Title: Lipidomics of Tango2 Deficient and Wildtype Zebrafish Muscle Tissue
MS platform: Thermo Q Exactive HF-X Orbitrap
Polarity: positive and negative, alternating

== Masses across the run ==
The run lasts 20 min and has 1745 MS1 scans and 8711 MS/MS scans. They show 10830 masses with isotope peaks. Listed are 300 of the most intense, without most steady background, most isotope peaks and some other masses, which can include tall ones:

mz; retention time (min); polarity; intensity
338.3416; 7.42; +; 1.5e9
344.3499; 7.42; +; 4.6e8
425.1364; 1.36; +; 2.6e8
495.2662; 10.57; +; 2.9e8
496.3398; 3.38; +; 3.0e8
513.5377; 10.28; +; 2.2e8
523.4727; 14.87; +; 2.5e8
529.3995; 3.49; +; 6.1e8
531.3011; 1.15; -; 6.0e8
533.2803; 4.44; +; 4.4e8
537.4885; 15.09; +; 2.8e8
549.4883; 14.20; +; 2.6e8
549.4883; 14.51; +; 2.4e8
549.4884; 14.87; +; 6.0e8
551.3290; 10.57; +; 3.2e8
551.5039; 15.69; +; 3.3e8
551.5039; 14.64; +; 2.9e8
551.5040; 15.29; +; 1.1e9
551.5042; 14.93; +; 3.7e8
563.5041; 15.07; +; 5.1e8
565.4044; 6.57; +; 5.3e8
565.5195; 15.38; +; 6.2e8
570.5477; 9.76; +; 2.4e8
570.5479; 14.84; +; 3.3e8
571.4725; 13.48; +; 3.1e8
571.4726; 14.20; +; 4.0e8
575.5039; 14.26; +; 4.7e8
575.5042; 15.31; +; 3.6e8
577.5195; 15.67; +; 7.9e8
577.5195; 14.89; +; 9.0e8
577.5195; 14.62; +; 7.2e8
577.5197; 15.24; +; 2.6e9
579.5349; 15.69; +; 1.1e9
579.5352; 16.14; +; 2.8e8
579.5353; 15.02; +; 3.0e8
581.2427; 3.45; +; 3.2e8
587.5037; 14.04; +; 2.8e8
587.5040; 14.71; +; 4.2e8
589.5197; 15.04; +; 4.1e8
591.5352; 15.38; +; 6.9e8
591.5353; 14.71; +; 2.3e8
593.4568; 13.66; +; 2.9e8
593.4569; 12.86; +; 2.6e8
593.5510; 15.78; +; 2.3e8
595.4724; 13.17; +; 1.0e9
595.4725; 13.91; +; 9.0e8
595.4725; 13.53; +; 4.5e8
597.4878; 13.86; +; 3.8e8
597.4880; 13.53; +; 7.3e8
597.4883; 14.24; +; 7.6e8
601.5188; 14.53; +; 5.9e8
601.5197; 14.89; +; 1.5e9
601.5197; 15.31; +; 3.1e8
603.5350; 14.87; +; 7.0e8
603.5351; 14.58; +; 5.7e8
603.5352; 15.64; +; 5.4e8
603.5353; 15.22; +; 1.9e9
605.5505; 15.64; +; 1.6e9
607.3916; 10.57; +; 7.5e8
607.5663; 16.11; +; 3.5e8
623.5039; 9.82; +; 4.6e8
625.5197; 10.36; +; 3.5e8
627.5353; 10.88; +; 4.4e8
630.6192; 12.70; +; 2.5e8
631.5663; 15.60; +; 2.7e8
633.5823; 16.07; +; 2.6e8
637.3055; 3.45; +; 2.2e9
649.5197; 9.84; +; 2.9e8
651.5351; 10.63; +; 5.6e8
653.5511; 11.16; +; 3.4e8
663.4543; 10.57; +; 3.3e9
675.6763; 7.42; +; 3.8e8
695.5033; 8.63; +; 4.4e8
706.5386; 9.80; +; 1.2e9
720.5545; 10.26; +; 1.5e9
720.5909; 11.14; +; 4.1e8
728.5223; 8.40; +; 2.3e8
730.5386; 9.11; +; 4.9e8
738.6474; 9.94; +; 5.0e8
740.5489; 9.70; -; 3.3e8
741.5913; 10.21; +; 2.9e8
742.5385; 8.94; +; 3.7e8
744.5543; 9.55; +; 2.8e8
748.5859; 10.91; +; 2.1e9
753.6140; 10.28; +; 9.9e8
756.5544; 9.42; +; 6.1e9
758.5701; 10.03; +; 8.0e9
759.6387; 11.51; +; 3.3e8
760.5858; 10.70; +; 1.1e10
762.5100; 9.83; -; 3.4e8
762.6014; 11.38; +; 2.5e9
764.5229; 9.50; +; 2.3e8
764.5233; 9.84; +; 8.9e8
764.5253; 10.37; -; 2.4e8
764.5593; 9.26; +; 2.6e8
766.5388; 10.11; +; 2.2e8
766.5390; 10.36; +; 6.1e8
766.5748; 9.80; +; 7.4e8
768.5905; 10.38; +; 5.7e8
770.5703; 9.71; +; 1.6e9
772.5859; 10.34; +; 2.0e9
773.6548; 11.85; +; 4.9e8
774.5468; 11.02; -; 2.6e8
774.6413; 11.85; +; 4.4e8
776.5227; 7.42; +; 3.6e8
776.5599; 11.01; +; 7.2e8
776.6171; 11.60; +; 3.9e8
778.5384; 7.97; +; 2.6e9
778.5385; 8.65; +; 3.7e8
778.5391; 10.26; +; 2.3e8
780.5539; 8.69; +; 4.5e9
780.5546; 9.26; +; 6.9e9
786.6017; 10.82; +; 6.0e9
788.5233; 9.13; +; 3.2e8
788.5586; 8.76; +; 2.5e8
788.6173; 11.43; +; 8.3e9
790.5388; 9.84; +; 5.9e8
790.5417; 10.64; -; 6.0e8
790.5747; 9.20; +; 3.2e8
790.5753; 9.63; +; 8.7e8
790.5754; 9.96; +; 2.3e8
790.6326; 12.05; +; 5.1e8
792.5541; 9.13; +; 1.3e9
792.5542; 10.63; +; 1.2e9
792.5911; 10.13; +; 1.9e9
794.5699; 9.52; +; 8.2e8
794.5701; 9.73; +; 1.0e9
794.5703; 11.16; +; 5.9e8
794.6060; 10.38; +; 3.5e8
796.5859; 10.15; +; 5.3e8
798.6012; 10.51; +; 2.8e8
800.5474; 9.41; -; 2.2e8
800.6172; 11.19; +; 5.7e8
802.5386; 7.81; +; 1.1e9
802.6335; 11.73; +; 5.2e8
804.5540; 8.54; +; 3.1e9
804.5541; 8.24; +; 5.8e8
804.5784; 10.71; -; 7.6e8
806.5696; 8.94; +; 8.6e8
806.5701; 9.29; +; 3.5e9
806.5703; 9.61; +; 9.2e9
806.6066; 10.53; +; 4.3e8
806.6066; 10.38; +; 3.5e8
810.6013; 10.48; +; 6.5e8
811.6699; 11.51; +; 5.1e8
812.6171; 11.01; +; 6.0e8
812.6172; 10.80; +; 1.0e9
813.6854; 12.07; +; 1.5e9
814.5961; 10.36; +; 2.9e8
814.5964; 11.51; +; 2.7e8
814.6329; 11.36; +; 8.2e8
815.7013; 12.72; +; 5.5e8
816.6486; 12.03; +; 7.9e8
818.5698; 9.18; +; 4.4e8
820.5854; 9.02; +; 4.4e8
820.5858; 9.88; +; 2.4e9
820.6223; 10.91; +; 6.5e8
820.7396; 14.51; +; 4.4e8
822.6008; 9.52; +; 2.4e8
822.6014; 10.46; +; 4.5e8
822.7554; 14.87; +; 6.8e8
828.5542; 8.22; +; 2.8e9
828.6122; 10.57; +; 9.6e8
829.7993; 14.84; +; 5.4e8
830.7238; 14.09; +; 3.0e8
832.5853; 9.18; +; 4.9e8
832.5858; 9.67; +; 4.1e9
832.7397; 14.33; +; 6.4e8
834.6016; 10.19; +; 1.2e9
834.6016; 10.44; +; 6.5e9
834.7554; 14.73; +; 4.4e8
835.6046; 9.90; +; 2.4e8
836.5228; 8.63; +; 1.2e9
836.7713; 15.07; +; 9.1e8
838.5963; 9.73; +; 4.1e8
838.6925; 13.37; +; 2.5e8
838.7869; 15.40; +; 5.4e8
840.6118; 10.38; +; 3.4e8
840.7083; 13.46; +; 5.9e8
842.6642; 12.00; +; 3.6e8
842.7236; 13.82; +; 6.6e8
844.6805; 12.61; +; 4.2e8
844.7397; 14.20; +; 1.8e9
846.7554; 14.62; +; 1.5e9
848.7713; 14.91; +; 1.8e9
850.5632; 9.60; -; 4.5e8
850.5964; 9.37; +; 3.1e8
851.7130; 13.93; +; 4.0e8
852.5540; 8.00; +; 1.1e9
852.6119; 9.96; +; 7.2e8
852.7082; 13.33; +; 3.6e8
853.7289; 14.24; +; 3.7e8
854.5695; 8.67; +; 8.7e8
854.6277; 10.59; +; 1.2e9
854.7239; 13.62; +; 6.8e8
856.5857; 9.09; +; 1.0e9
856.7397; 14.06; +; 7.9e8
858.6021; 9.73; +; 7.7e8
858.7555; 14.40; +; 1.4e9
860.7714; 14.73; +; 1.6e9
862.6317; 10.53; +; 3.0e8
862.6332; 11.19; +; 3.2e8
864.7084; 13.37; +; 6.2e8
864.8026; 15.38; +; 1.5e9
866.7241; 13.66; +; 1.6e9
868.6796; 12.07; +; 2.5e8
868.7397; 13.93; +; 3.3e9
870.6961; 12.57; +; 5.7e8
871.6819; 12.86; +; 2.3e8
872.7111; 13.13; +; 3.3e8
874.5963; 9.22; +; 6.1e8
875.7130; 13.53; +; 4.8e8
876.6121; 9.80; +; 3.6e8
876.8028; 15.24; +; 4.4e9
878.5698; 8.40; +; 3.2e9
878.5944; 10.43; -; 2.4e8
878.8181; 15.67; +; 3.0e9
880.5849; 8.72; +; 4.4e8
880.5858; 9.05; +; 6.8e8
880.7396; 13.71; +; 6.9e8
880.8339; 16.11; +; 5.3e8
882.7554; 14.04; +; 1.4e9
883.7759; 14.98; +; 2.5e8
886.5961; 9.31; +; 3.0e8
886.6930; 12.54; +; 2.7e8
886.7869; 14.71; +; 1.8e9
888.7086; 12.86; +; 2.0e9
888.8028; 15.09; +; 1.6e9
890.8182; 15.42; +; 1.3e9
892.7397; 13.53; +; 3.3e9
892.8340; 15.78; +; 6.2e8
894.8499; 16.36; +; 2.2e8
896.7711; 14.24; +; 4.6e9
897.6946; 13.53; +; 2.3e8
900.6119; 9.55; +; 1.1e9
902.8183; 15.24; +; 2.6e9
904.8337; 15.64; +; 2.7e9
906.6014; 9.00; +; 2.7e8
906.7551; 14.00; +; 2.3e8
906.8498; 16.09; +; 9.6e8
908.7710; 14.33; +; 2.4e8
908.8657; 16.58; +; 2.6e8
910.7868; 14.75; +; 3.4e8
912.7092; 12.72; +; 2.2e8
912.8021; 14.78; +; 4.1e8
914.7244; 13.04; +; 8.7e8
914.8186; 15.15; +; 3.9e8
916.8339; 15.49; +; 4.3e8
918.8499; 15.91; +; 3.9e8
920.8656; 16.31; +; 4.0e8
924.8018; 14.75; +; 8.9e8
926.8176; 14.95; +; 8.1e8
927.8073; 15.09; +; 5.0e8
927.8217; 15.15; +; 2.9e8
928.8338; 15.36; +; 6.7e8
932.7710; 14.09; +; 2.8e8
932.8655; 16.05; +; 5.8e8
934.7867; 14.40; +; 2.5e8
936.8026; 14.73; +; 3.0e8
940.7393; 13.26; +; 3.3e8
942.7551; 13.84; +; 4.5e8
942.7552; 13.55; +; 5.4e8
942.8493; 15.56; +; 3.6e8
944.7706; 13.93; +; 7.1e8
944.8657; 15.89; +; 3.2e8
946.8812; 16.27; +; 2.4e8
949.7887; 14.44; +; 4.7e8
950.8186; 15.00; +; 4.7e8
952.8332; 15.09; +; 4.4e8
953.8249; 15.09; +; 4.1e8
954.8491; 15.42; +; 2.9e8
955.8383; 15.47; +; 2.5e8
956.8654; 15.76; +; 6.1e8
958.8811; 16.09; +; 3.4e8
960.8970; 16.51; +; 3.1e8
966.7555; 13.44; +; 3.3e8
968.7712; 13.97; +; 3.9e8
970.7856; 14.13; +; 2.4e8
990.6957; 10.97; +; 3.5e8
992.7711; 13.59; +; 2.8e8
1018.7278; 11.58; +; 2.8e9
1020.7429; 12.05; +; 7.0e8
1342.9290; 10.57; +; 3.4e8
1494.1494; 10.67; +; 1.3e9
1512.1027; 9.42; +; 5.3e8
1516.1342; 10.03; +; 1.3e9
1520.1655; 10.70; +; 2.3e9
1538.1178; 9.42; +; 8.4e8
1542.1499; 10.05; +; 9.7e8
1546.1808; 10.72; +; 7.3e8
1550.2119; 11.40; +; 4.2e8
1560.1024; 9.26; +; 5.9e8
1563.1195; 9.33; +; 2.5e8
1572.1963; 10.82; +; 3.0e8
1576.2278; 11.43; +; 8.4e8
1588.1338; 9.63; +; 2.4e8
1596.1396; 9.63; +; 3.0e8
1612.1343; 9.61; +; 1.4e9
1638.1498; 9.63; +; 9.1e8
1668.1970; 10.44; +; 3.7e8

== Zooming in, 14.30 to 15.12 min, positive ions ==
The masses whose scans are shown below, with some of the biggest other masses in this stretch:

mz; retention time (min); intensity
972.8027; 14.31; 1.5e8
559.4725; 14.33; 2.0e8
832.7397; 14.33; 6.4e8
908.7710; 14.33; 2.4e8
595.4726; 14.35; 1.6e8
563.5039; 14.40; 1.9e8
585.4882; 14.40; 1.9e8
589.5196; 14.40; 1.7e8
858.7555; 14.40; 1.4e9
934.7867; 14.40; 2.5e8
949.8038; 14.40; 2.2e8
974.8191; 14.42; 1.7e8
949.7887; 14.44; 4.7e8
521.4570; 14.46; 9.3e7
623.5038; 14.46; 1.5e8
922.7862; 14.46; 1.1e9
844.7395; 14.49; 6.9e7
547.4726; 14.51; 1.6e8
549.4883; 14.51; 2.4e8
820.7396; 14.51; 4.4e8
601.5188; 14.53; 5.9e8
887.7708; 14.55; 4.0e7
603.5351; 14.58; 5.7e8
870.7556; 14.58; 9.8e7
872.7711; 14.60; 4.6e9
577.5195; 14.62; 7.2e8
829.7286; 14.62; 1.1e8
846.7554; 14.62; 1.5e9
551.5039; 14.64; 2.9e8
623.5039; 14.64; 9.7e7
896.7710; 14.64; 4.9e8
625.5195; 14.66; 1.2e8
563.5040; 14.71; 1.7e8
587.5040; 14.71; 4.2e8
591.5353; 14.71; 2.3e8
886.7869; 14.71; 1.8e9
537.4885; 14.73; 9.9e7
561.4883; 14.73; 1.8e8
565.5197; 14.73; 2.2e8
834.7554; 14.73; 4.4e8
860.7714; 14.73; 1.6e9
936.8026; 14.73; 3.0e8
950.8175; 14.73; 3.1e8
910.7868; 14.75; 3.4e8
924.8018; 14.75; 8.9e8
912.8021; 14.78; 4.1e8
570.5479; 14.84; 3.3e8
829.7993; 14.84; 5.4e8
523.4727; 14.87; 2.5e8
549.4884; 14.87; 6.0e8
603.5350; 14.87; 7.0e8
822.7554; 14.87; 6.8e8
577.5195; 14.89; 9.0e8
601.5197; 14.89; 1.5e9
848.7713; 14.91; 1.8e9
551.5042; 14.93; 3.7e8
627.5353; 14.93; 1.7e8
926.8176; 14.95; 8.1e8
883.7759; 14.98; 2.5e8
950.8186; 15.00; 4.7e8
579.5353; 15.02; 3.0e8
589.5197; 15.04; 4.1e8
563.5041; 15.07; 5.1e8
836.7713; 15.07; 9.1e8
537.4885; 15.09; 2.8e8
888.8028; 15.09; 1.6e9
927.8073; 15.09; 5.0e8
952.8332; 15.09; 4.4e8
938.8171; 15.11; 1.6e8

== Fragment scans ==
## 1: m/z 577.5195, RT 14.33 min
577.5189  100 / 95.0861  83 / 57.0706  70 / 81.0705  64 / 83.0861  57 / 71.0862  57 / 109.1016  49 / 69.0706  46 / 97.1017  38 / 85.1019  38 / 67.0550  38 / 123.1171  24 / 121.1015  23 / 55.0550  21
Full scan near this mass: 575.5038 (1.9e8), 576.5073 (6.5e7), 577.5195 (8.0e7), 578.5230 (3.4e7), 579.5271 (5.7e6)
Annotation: The ion is C37H69O4+. (p = 1.00). Likely class: Glycerolipids.
Peak formulas, by exact mass: 55.0550 C4H7+; 57.0706 C4H9+; 67.0550 C5H7+; 69.0706 C5H9+; 71.0862 C5H11+; 81.0705 C6H9+; 83.0861 C6H11+; 85.1019 C6H13+; 95.0861 C7H11+; 97.1017 C7H13+; 109.1016 C8H13+; 121.1015 C9H13+; 123.1171 C9H15+; 577.5189 C37H69O4+ precursor

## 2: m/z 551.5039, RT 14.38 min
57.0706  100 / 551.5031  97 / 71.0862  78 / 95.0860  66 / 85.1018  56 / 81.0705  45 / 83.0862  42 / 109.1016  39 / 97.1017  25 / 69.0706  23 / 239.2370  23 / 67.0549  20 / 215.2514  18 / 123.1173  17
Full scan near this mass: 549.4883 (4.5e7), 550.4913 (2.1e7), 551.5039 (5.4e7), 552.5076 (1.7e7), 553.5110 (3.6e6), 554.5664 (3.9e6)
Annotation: The ion is C35H67O4+. (p = 1.00). Likely class: Glycerolipids.
Peak formulas, by exact mass: 57.0706 C4H9+; 67.0549 C5H7+; 69.0706 C5H9+; 71.0862 C5H11+; 81.0705 C6H9+; 83.0862 C6H11+; 85.1018 C6H13+; 95.0860 C7H11+; 97.1017 C7H13+; 109.1016 C8H13+; 123.1173 C9H15+; 239.2370 C16H31O+; 551.5031 C35H67O4+ precursor

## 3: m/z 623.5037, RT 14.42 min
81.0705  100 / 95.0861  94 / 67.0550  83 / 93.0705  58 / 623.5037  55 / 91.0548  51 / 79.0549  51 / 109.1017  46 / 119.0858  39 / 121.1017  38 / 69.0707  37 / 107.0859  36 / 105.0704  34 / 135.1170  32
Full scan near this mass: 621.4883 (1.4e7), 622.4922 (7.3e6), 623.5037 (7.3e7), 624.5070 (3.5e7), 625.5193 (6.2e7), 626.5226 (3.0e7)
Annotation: Ion formula probably C41H67O4+.
Peak formulas, by exact mass: 67.0550 C5H7+; 69.0707 C5H9+; 79.0549 C6H7+; 81.0705 C6H9+; 91.0548 C7H7+; 93.0705 C7H9+; 95.0861 C7H11+; 105.0704 C8H9+; 107.0859 C8H11+; 109.1017 C8H13+; 119.0858 C9H11+; 121.1017 C9H13+; 135.1170 C10H15+; 623.5037 C41H67O4+ precursor

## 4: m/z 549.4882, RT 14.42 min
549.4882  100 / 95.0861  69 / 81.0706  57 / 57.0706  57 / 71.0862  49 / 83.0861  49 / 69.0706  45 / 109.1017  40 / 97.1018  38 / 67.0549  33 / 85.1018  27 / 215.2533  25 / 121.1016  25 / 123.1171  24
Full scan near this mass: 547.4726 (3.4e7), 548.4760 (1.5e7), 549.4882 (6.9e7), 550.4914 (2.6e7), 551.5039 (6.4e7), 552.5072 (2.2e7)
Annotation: The ion is C35H65O4+. (p = 1.00). Likely class: Glycerolipids.
Peak formulas, by exact mass: 57.0706 C4H9+; 67.0549 C5H7+; 69.0706 C5H9+; 71.0862 C5H11+; 81.0706 C6H9+; 83.0861 C6H11+; 85.1018 C6H13+; 95.0861 C7H11+; 97.1018 C7H13+; 109.1017 C8H13+; 121.1016 C9H13+; 123.1171 C9H15+; 549.4882 C35H65O4+ precursor

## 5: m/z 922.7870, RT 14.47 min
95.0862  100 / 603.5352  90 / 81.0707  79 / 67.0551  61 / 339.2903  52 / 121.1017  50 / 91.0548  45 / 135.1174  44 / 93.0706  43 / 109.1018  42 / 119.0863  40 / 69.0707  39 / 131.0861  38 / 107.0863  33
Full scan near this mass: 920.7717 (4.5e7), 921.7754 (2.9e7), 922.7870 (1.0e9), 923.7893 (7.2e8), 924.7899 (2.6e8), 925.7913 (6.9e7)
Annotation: [M+NH4]+ of TG 56:7, C59H100O6 (rule-based lipid annotation).
Peak formulas, by exact mass: 67.0551 C5H7+; 69.0707 C5H9+; 81.0707 C6H9+; 91.0548 C7H7+; 93.0706 C7H9+; 95.0862 C7H11+; 107.0863 C8H11+; 109.1018 C8H13+; 119.0863 C9H11+; 121.1017 C9H13+; 131.0861 C10H11+; 135.1174 C10H15+; 339.2903 C21H39O3+; 603.5352 C39H71O4+

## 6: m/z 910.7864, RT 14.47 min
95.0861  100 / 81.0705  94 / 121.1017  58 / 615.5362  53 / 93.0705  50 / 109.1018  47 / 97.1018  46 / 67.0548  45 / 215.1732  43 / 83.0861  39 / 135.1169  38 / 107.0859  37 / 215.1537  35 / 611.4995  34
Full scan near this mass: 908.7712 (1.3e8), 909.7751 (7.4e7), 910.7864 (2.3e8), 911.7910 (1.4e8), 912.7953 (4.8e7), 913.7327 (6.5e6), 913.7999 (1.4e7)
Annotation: triacylglycerol; TG 55:6; C58H100O6; [M+NH4]+.
Peak formulas, by exact mass: 67.0548 C5H7+; 81.0705 C6H9+; 83.0861 C6H11+; 93.0705 C7H9+; 95.0861 C7H11+; 97.1018 C7H13+; 107.0859 C8H11+; 109.1018 C8H13+; 121.1017 C9H13+; 135.1169 C10H15+; 615.5362 C40H71O4+

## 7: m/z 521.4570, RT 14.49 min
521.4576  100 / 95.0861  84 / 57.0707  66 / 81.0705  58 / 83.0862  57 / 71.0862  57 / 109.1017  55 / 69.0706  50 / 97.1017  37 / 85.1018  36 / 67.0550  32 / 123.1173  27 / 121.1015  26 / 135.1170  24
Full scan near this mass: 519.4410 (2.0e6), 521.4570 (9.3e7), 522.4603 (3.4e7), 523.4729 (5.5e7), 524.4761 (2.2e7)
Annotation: Ion C33H61O4+, likely [M+H-H2O]+ of C33H62O5; structure open. (p = 0.93). Likely class: Glycerolipids.
Peak formulas, by exact mass: 57.0707 C4H9+; 67.0550 C5H7+; 69.0706 C5H9+; 71.0862 C5H11+; 81.0705 C6H9+; 83.0862 C6H11+; 85.1018 C6H13+; 95.0861 C7H11+; 97.1017 C7H13+; 109.1017 C8H13+; 121.1015 C9H13+; 123.1173 C9H15+; 135.1170 C10H15+; 521.4576 C33H61O4+ precursor

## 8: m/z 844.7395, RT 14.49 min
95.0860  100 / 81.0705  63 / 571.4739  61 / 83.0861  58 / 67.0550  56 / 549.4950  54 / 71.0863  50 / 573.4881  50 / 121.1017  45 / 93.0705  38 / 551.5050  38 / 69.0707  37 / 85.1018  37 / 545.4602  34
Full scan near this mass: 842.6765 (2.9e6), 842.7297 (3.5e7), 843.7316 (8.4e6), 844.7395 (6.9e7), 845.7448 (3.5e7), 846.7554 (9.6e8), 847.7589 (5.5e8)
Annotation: triacylglycerol; TG 50:4; C53H94O6; [M+NH4]+. Only the total of carbons and double bonds is known.
Peak formulas, by exact mass: 67.0550 C5H7+; 69.0707 C5H9+; 71.0863 C5H11+; 81.0705 C6H9+; 83.0861 C6H11+; 85.1018 C6H13+; 93.0705 C7H9+; 95.0860 C7H11+; 121.1017 C9H13+; 545.4602 C35H61O4+; 551.5050 C35H67O4+; 571.4739 C37H63O4+

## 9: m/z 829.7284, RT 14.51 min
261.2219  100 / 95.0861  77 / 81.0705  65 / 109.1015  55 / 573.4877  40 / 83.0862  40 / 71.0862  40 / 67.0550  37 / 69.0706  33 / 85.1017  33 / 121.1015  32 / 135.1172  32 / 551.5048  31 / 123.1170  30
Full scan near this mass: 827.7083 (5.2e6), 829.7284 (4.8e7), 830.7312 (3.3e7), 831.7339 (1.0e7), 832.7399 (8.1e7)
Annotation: Ion formula probably C53H97O6+. (p = 0.58).
Peak formulas, by exact mass: 67.0550 C5H7+; 69.0706 C5H9+; 71.0862 C5H11+; 81.0705 C6H9+; 83.0862 C6H11+; 85.1017 C6H13+; 95.0861 C7H11+; 109.1015 C8H13+; 121.1015 C9H13+; 123.1170 C9H15+; 135.1172 C10H15+; 261.2219 C18H29O+; 551.5048 C35H67O4+

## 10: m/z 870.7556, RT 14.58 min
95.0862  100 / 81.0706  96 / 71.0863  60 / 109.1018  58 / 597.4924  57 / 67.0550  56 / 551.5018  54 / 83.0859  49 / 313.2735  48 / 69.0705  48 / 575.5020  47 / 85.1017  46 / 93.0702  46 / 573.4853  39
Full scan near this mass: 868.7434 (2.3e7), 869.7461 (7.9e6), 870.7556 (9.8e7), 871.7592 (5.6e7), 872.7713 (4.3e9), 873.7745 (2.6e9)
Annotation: Ion C55H100NO6+, likely [M+NH4]+ of C55H96O6; structure open. (p = 0.95). Likely class: Glycerolipids.
Peak formulas, by exact mass: 67.0550 C5H7+; 69.0705 C5H9+; 71.0863 C5H11+; 81.0706 C6H9+; 83.0859 C6H11+; 85.1017 C6H13+; 93.0702 C7H9+; 95.0862 C7H11+; 109.1018 C8H13+

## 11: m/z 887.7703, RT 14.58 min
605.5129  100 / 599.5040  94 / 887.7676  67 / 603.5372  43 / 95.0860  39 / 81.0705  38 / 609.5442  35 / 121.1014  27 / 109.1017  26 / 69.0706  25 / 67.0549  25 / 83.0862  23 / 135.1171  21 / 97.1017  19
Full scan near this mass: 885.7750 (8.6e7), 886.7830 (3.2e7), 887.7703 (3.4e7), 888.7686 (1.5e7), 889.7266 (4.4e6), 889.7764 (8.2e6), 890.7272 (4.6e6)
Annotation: Low-mass fragments fit 135.1171 C10H15+, 121.1014 C9H13+, 109.1017 C8H13+, 97.1017 C7H13+, 95.0860 C7H11+, 83.0862 C6H11+, 81.0705 C6H9+, 69.0706 C5H9+, 67.0549 C5H7+. No formula scored well. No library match.

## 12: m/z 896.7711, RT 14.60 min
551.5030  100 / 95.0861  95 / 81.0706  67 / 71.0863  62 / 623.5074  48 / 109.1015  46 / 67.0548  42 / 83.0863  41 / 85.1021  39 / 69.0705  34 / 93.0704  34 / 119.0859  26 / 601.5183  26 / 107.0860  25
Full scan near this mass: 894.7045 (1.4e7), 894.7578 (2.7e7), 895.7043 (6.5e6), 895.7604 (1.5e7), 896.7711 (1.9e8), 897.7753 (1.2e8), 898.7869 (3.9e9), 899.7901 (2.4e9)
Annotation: Level 3: TG 54:6 | C57H98O6 | [M+NH4]+. Sum composition; the individual chains are not resolved.
Peak formulas, by exact mass: 67.0548 C5H7+; 69.0705 C5H9+; 71.0863 C5H11+; 81.0706 C6H9+; 83.0863 C6H11+; 85.1021 C6H13+; 93.0704 C7H9+; 95.0861 C7H11+; 107.0860 C8H11+; 109.1015 C8H13+; 119.0859 C9H11+; 623.5074 C41H67O4+

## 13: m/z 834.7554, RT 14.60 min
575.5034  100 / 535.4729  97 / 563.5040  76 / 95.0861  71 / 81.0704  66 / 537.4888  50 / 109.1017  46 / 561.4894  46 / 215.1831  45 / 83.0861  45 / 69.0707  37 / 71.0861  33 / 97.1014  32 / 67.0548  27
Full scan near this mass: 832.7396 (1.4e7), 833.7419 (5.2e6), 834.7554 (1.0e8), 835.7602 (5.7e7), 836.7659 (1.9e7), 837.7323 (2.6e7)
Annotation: Lipid: TG 49:2 (C52H96O6, [M+NH4]+).
Peak formulas, by exact mass: 67.0548 C5H7+; 69.0707 C5H9+; 71.0861 C5H11+; 81.0704 C6H9+; 83.0861 C6H11+; 95.0861 C7H11+; 97.1014 C7H13+; 109.1017 C8H13+; 535.4729 C34H63O4+; 537.4888 C34H65O4+; 561.4894 C36H65O4+; 563.5040 C36H67O4+

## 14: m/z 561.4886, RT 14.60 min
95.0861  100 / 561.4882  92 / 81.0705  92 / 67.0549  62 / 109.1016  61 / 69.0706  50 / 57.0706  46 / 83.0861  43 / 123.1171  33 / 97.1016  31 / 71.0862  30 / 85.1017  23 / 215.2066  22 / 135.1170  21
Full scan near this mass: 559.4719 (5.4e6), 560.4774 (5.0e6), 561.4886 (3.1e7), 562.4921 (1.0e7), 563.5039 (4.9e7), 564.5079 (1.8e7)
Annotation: Elutes with scan 13, whose fragments include this mass, so it may be a piece broken off in the ion source. Without that clue: The ion is C36H65O4+. (p = 1.00). Likely class: Fatty Acyls.
Peak formulas, by exact mass: 57.0706 C4H9+; 67.0549 C5H7+; 69.0706 C5H9+; 71.0862 C5H11+; 81.0705 C6H9+; 83.0861 C6H11+; 85.1017 C6H13+; 95.0861 C7H11+; 97.1016 C7H13+; 109.1016 C8H13+; 123.1171 C9H15+; 135.1170 C10H15+; 561.4882 C36H65O4+ precursor

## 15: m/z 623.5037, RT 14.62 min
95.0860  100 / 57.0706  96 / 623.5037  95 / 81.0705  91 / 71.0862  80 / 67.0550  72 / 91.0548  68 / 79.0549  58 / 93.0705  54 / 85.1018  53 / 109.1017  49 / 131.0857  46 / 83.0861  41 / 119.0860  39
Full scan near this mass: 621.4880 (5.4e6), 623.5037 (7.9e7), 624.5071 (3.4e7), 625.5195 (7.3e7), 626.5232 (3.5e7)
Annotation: The ion is C41H67O4+. (p = 0.98).
Peak formulas, by exact mass: 57.0706 C4H9+; 67.0550 C5H7+; 71.0862 C5H11+; 79.0549 C6H7+; 81.0705 C6H9+; 83.0861 C6H11+; 85.1018 C6H13+; 91.0548 C7H7+; 93.0705 C7H9+; 95.0860 C7H11+; 109.1017 C8H13+; 119.0860 C9H11+; 131.0857 C10H11+; 623.5037 C41H67O4+ precursor

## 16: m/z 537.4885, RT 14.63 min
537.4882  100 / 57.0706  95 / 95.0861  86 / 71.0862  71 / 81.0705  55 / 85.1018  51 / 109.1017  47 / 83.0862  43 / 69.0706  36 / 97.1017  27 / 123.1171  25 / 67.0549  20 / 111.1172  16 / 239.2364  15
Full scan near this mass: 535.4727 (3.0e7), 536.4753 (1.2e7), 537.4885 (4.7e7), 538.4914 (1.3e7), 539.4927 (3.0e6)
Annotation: Elutes with scan 13, whose fragments include this mass, so it may be a piece broken off in the ion source. Without that clue: The ion is C34H65O4+. (p = 1.00).
Peak formulas, by exact mass: 57.0706 C4H9+; 67.0549 C5H7+; 69.0706 C5H9+; 71.0862 C5H11+; 81.0705 C6H9+; 83.0862 C6H11+; 85.1018 C6H13+; 95.0861 C7H11+; 97.1017 C7H13+; 109.1017 C8H13+; 111.1172 C8H15+; 123.1171 C9H15+; 537.4882 C34H65O4+ precursor

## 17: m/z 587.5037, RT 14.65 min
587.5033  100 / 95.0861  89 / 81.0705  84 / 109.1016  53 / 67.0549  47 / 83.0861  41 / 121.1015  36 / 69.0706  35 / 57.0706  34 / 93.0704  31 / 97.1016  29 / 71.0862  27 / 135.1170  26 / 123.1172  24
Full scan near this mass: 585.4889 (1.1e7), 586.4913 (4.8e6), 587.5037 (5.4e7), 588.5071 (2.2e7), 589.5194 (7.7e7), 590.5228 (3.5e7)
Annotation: The ion is C38H67O4+. (p = 0.97). Likely class: Glycerolipids.
Peak formulas, by exact mass: 57.0706 C4H9+; 67.0549 C5H7+; 69.0706 C5H9+; 71.0862 C5H11+; 81.0705 C6H9+; 83.0861 C6H11+; 93.0704 C7H9+; 95.0861 C7H11+; 97.1016 C7H13+; 109.1016 C8H13+; 121.1015 C9H13+; 123.1172 C9H15+; 135.1170 C10H15+; 587.5033 C38H67O4+ precursor

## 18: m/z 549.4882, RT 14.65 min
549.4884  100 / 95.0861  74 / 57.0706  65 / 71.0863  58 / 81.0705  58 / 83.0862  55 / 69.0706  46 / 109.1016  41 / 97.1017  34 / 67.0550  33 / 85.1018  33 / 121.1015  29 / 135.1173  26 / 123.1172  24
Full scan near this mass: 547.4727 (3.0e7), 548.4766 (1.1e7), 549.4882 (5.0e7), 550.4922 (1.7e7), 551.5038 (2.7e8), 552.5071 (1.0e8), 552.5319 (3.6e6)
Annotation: The ion is C35H65O4+. (p = 1.00). Likely class: Glycerolipids.
Peak formulas, by exact mass: 57.0706 C4H9+; 67.0550 C5H7+; 69.0706 C5H9+; 71.0863 C5H11+; 81.0705 C6H9+; 83.0862 C6H11+; 85.1018 C6H13+; 95.0861 C7H11+; 97.1017 C7H13+; 109.1016 C8H13+; 121.1015 C9H13+; 123.1172 C9H15+; 135.1173 C10H15+; 549.4884 C35H65O4+ precursor

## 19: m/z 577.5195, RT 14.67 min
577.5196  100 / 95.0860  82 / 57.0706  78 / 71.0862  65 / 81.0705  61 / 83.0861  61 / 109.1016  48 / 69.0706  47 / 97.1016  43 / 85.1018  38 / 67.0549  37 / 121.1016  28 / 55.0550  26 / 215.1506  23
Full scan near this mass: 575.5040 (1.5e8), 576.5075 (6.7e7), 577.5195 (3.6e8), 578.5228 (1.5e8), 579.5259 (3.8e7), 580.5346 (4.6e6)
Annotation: The ion is C37H69O4+. (p = 1.00). Likely class: Glycerolipids.
Peak formulas, by exact mass: 55.0550 C4H7+; 57.0706 C4H9+; 67.0549 C5H7+; 69.0706 C5H9+; 71.0862 C5H11+; 81.0705 C6H9+; 83.0861 C6H11+; 85.1018 C6H13+; 95.0860 C7H11+; 97.1016 C7H13+; 109.1016 C8H13+; 121.1016 C9H13+; 577.5196 C37H69O4+ precursor

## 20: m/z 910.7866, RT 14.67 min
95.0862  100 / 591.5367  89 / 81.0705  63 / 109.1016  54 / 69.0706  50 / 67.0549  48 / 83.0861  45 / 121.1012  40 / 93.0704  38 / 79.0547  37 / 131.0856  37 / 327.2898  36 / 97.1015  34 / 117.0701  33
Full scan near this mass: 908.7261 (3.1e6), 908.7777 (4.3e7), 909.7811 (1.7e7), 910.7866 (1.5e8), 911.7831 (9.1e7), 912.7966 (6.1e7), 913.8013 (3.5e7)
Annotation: Ion formula probably C58H104NO6+.
Peak formulas, by exact mass: 67.0549 C5H7+; 69.0706 C5H9+; 79.0547 C6H7+; 81.0705 C6H9+; 83.0861 C6H11+; 93.0704 C7H9+; 95.0862 C7H11+; 97.1015 C7H13+; 109.1016 C8H13+; 117.0701 C9H9+; 121.1012 C9H13+; 131.0856 C10H11+; 327.2898 C20H39O3+; 591.5367 C38H71O4+

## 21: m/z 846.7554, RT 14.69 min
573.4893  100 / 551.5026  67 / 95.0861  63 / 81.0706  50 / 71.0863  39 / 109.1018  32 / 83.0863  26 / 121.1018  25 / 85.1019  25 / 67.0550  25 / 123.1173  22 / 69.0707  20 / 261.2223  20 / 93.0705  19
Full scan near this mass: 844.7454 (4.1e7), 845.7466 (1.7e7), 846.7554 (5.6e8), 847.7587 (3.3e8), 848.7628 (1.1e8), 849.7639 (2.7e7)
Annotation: Level 3: TG 50:3 | C53H96O6 | [M+NH4]+.
Peak formulas, by exact mass: 67.0550 C5H7+; 69.0707 C5H9+; 71.0863 C5H11+; 81.0706 C6H9+; 83.0863 C6H11+; 85.1019 C6H13+; 93.0705 C7H9+; 95.0861 C7H11+; 109.1018 C8H13+; 121.1018 C9H13+; 123.1173 C9H15+; 261.2223 C18H29O+; 573.4893 C37H65O4+

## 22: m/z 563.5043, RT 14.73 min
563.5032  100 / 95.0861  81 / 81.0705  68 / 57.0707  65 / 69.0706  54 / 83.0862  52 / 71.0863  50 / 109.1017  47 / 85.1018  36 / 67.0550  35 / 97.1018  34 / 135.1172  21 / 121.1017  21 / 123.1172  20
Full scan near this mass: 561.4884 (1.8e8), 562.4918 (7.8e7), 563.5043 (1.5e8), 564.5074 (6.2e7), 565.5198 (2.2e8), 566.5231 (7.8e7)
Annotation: Elutes with scan 13, whose fragments include this mass, so it may be a piece formed before the scan. From this scan alone: The ion is C36H67O4+. (p = 0.99). Likely class: Glycerolipids.
Peak formulas, by exact mass: 57.0707 C4H9+; 67.0550 C5H7+; 69.0706 C5H9+; 71.0863 C5H11+; 81.0705 C6H9+; 83.0862 C6H11+; 85.1018 C6H13+; 95.0861 C7H11+; 97.1018 C7H13+; 109.1017 C8H13+; 121.1017 C9H13+; 123.1172 C9H15+; 135.1172 C10H15+; 563.5032 C36H67O4+ precursor

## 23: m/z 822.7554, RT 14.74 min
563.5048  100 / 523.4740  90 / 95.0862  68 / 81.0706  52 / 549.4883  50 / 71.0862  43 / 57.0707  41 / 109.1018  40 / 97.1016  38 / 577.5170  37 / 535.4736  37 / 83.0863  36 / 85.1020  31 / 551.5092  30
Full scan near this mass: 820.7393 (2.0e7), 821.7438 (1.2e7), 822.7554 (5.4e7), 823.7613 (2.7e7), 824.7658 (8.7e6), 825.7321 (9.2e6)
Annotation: [M+NH4]+ of TG 48:1, C51H96O6 (rule-based lipid annotation). Only the total of carbons and double bonds is known.
Peak formulas, by exact mass: 57.0707 C4H9+; 71.0862 C5H11+; 81.0706 C6H9+; 83.0863 C6H11+; 85.1020 C6H13+; 95.0862 C7H11+; 97.1016 C7H13+; 109.1018 C8H13+; 523.4740 C33H63O4+; 535.4736 C34H63O4+; 549.4883 C35H65O4+; 563.5048 C36H67O4+

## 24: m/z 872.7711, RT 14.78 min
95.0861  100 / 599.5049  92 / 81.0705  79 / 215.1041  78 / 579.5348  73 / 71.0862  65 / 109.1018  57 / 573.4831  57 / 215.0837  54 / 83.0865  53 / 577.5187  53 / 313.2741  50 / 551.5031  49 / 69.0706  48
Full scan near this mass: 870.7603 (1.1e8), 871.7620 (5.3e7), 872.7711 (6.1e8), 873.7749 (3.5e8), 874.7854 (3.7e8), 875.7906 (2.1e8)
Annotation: triacylglycerol; TG 52:4; C55H98O6; [M+NH4]+.
Peak formulas, by exact mass: 69.0706 C5H9+; 71.0862 C5H11+; 81.0705 C6H9+; 83.0865 C6H11+; 95.0861 C7H11+; 109.1018 C8H13+; 313.2741 C19H37O3+; 599.5049 C39H67O4+

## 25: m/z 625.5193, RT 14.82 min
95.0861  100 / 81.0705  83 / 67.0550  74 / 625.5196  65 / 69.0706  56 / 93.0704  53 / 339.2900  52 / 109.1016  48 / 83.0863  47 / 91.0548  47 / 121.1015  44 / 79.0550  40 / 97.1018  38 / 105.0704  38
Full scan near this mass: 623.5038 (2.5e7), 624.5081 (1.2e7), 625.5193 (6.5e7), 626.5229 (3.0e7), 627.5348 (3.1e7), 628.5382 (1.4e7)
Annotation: Ion C41H69O4+, likely [M+H-H2O]+ of C41H70O5; structure open. (p = 0.91). Likely class: Glycerolipids.
Peak formulas, by exact mass: 67.0550 C5H7+; 69.0706 C5H9+; 79.0550 C6H7+; 81.0705 C6H9+; 83.0863 C6H11+; 91.0548 C7H7+; 93.0704 C7H9+; 95.0861 C7H11+; 97.1018 C7H13+; 105.0704 C8H9+; 109.1016 C8H13+; 121.1015 C9H13+; 339.2900 C21H39O3+; 625.5196 C41H69O4+ precursor

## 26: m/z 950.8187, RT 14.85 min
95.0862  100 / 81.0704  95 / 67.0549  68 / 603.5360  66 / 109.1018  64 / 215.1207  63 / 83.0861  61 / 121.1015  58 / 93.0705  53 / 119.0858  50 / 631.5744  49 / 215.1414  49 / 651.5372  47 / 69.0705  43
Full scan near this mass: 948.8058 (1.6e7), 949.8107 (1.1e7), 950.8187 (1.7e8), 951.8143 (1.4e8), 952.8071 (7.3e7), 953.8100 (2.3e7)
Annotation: [M+NH4]+ of TG 58:7, C61H104O6 (rule-based lipid annotation). Sum composition; the individual chains are not resolved.
Peak formulas, by exact mass: 67.0549 C5H7+; 69.0705 C5H9+; 81.0704 C6H9+; 83.0861 C6H11+; 93.0705 C7H9+; 95.0862 C7H11+; 109.1018 C8H13+; 119.0858 C9H11+; 121.1015 C9H13+; 603.5360 C39H71O4+; 651.5372 C43H71O4+

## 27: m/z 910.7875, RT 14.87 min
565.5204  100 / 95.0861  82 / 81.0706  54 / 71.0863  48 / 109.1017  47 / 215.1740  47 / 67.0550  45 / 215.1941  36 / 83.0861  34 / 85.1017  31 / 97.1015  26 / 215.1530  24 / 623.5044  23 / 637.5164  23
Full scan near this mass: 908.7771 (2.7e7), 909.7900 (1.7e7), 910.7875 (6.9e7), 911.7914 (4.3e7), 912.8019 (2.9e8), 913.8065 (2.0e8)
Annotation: The ion is C58H104NO6+. (p = 1.00). Likely class: Glycerolipids.
Peak formulas, by exact mass: 67.0550 C5H7+; 71.0863 C5H11+; 81.0706 C6H9+; 83.0861 C6H11+; 85.1017 C6H13+; 95.0861 C7H11+; 97.1015 C7H13+; 109.1017 C8H13+; 565.5204 C36H69O4+; 623.5044 C41H67O4+

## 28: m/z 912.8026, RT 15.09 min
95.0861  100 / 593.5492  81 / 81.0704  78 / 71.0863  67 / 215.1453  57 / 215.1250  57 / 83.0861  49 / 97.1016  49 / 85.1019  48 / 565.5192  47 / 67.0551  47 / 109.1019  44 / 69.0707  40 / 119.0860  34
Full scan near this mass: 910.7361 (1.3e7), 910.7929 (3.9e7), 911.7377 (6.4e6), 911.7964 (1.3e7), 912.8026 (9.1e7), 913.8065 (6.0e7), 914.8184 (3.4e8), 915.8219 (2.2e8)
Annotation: Lipid: TG 55:5 (C58H102O6, [M+NH4]+).
Peak formulas, by exact mass: 67.0551 C5H7+; 69.0707 C5H9+; 71.0863 C5H11+; 81.0704 C6H9+; 83.0861 C6H11+; 85.1019 C6H13+; 95.0861 C7H11+; 97.1016 C7H13+; 109.1019 C8H13+; 119.0860 C9H11+

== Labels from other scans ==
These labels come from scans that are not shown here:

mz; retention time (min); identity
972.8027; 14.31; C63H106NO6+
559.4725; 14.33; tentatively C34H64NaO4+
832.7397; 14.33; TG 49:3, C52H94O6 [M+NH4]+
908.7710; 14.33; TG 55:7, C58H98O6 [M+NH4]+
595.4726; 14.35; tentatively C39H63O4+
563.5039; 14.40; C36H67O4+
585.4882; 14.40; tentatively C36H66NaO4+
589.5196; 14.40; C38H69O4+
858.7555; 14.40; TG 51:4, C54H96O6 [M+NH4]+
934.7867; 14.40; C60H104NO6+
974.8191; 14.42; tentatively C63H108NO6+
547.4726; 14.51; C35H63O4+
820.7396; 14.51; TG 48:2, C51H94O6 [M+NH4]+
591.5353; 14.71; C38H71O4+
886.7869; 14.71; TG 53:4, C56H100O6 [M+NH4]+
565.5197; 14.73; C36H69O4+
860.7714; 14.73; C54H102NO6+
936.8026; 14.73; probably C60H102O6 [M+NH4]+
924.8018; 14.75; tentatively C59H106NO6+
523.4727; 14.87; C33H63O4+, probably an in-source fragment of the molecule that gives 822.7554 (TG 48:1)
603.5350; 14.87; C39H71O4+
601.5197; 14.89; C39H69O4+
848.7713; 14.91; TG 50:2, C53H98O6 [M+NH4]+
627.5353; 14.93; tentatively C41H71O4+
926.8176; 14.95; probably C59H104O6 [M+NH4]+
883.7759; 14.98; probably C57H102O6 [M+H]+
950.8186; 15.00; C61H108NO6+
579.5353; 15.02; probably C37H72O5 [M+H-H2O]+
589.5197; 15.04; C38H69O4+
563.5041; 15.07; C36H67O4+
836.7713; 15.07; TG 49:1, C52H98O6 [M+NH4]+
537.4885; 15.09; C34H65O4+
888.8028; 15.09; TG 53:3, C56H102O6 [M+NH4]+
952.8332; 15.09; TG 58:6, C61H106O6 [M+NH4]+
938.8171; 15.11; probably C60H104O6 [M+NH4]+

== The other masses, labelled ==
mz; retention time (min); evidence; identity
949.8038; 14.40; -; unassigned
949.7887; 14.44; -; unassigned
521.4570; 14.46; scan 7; probably C33H62O5 [M+H-H2O]+
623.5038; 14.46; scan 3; tentatively C41H67O4+
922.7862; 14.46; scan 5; TG 56:7, C59H100O6 [M+NH4]+
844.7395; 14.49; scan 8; TG 50:4, C53H94O6 [M+NH4]+
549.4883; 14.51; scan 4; C35H65O4+
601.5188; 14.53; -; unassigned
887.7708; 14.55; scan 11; unassigned
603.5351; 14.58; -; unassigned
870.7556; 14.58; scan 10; probably C55H96O6 [M+NH4]+
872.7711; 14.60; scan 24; TG 52:4, C55H98O6 [M+NH4]+
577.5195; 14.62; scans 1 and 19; C37H69O4+
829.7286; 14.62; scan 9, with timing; probably [M+H]+ of the molecule that gives 846.7554 (TG 50:3)
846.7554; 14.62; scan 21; TG 50:3, C53H96O6 [M+NH4]+
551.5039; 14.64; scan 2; C35H67O4+
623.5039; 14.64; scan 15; C41H67O4+
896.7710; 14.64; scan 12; TG 54:6, C57H98O6 [M+NH4]+
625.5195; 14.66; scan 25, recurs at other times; probably C41H70O5 [M+H-H2O]+ (perhaps background, or a peak's tail)
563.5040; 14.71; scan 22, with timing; C36H67O4+, probably an in-source fragment of the molecule that gives 834.7554 (TG 49:2)
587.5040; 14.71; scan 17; C38H67O4+
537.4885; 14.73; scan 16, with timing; C34H65O4+, probably an in-source fragment of the molecule that gives 834.7554 (TG 49:2)
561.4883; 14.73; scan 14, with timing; C36H65O4+, probably an in-source fragment of the molecule that gives 834.7554 (TG 49:2)
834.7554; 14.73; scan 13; TG 49:2, C52H96O6 [M+NH4]+
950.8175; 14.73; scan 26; TG 58:7, C61H104O6 [M+NH4]+
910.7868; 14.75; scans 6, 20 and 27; TG 55:6, C58H100O6 [M+NH4]+
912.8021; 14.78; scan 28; TG 55:5, C58H102O6 [M+NH4]+
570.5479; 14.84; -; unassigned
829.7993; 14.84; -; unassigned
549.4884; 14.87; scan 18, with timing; C35H65O4+, probably an in-source fragment of the molecule that gives 822.7554 (TG 48:1)
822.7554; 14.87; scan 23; TG 48:1, C51H96O6 [M+NH4]+
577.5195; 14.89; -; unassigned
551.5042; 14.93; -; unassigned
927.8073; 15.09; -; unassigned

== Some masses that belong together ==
- At 14.62 min, 2 masses probably come from one molecule, TG 50:3 (C53H96O6): 846.7554 [M+NH4]+ and 829.7286 [M+H]+.
- At 14.73 min, 4 masses probably come from one molecule, TG 49:2 (C52H96O6): 834.7554 [M+NH4]+, 537.4885 fragment, 561.4883 fragment and 563.5040 fragment.
- At 14.87 min, 3 masses probably come from one molecule, TG 48:1 (C51H96O6): 822.7554 [M+NH4]+, 523.4727 fragment and 549.4884 fragment.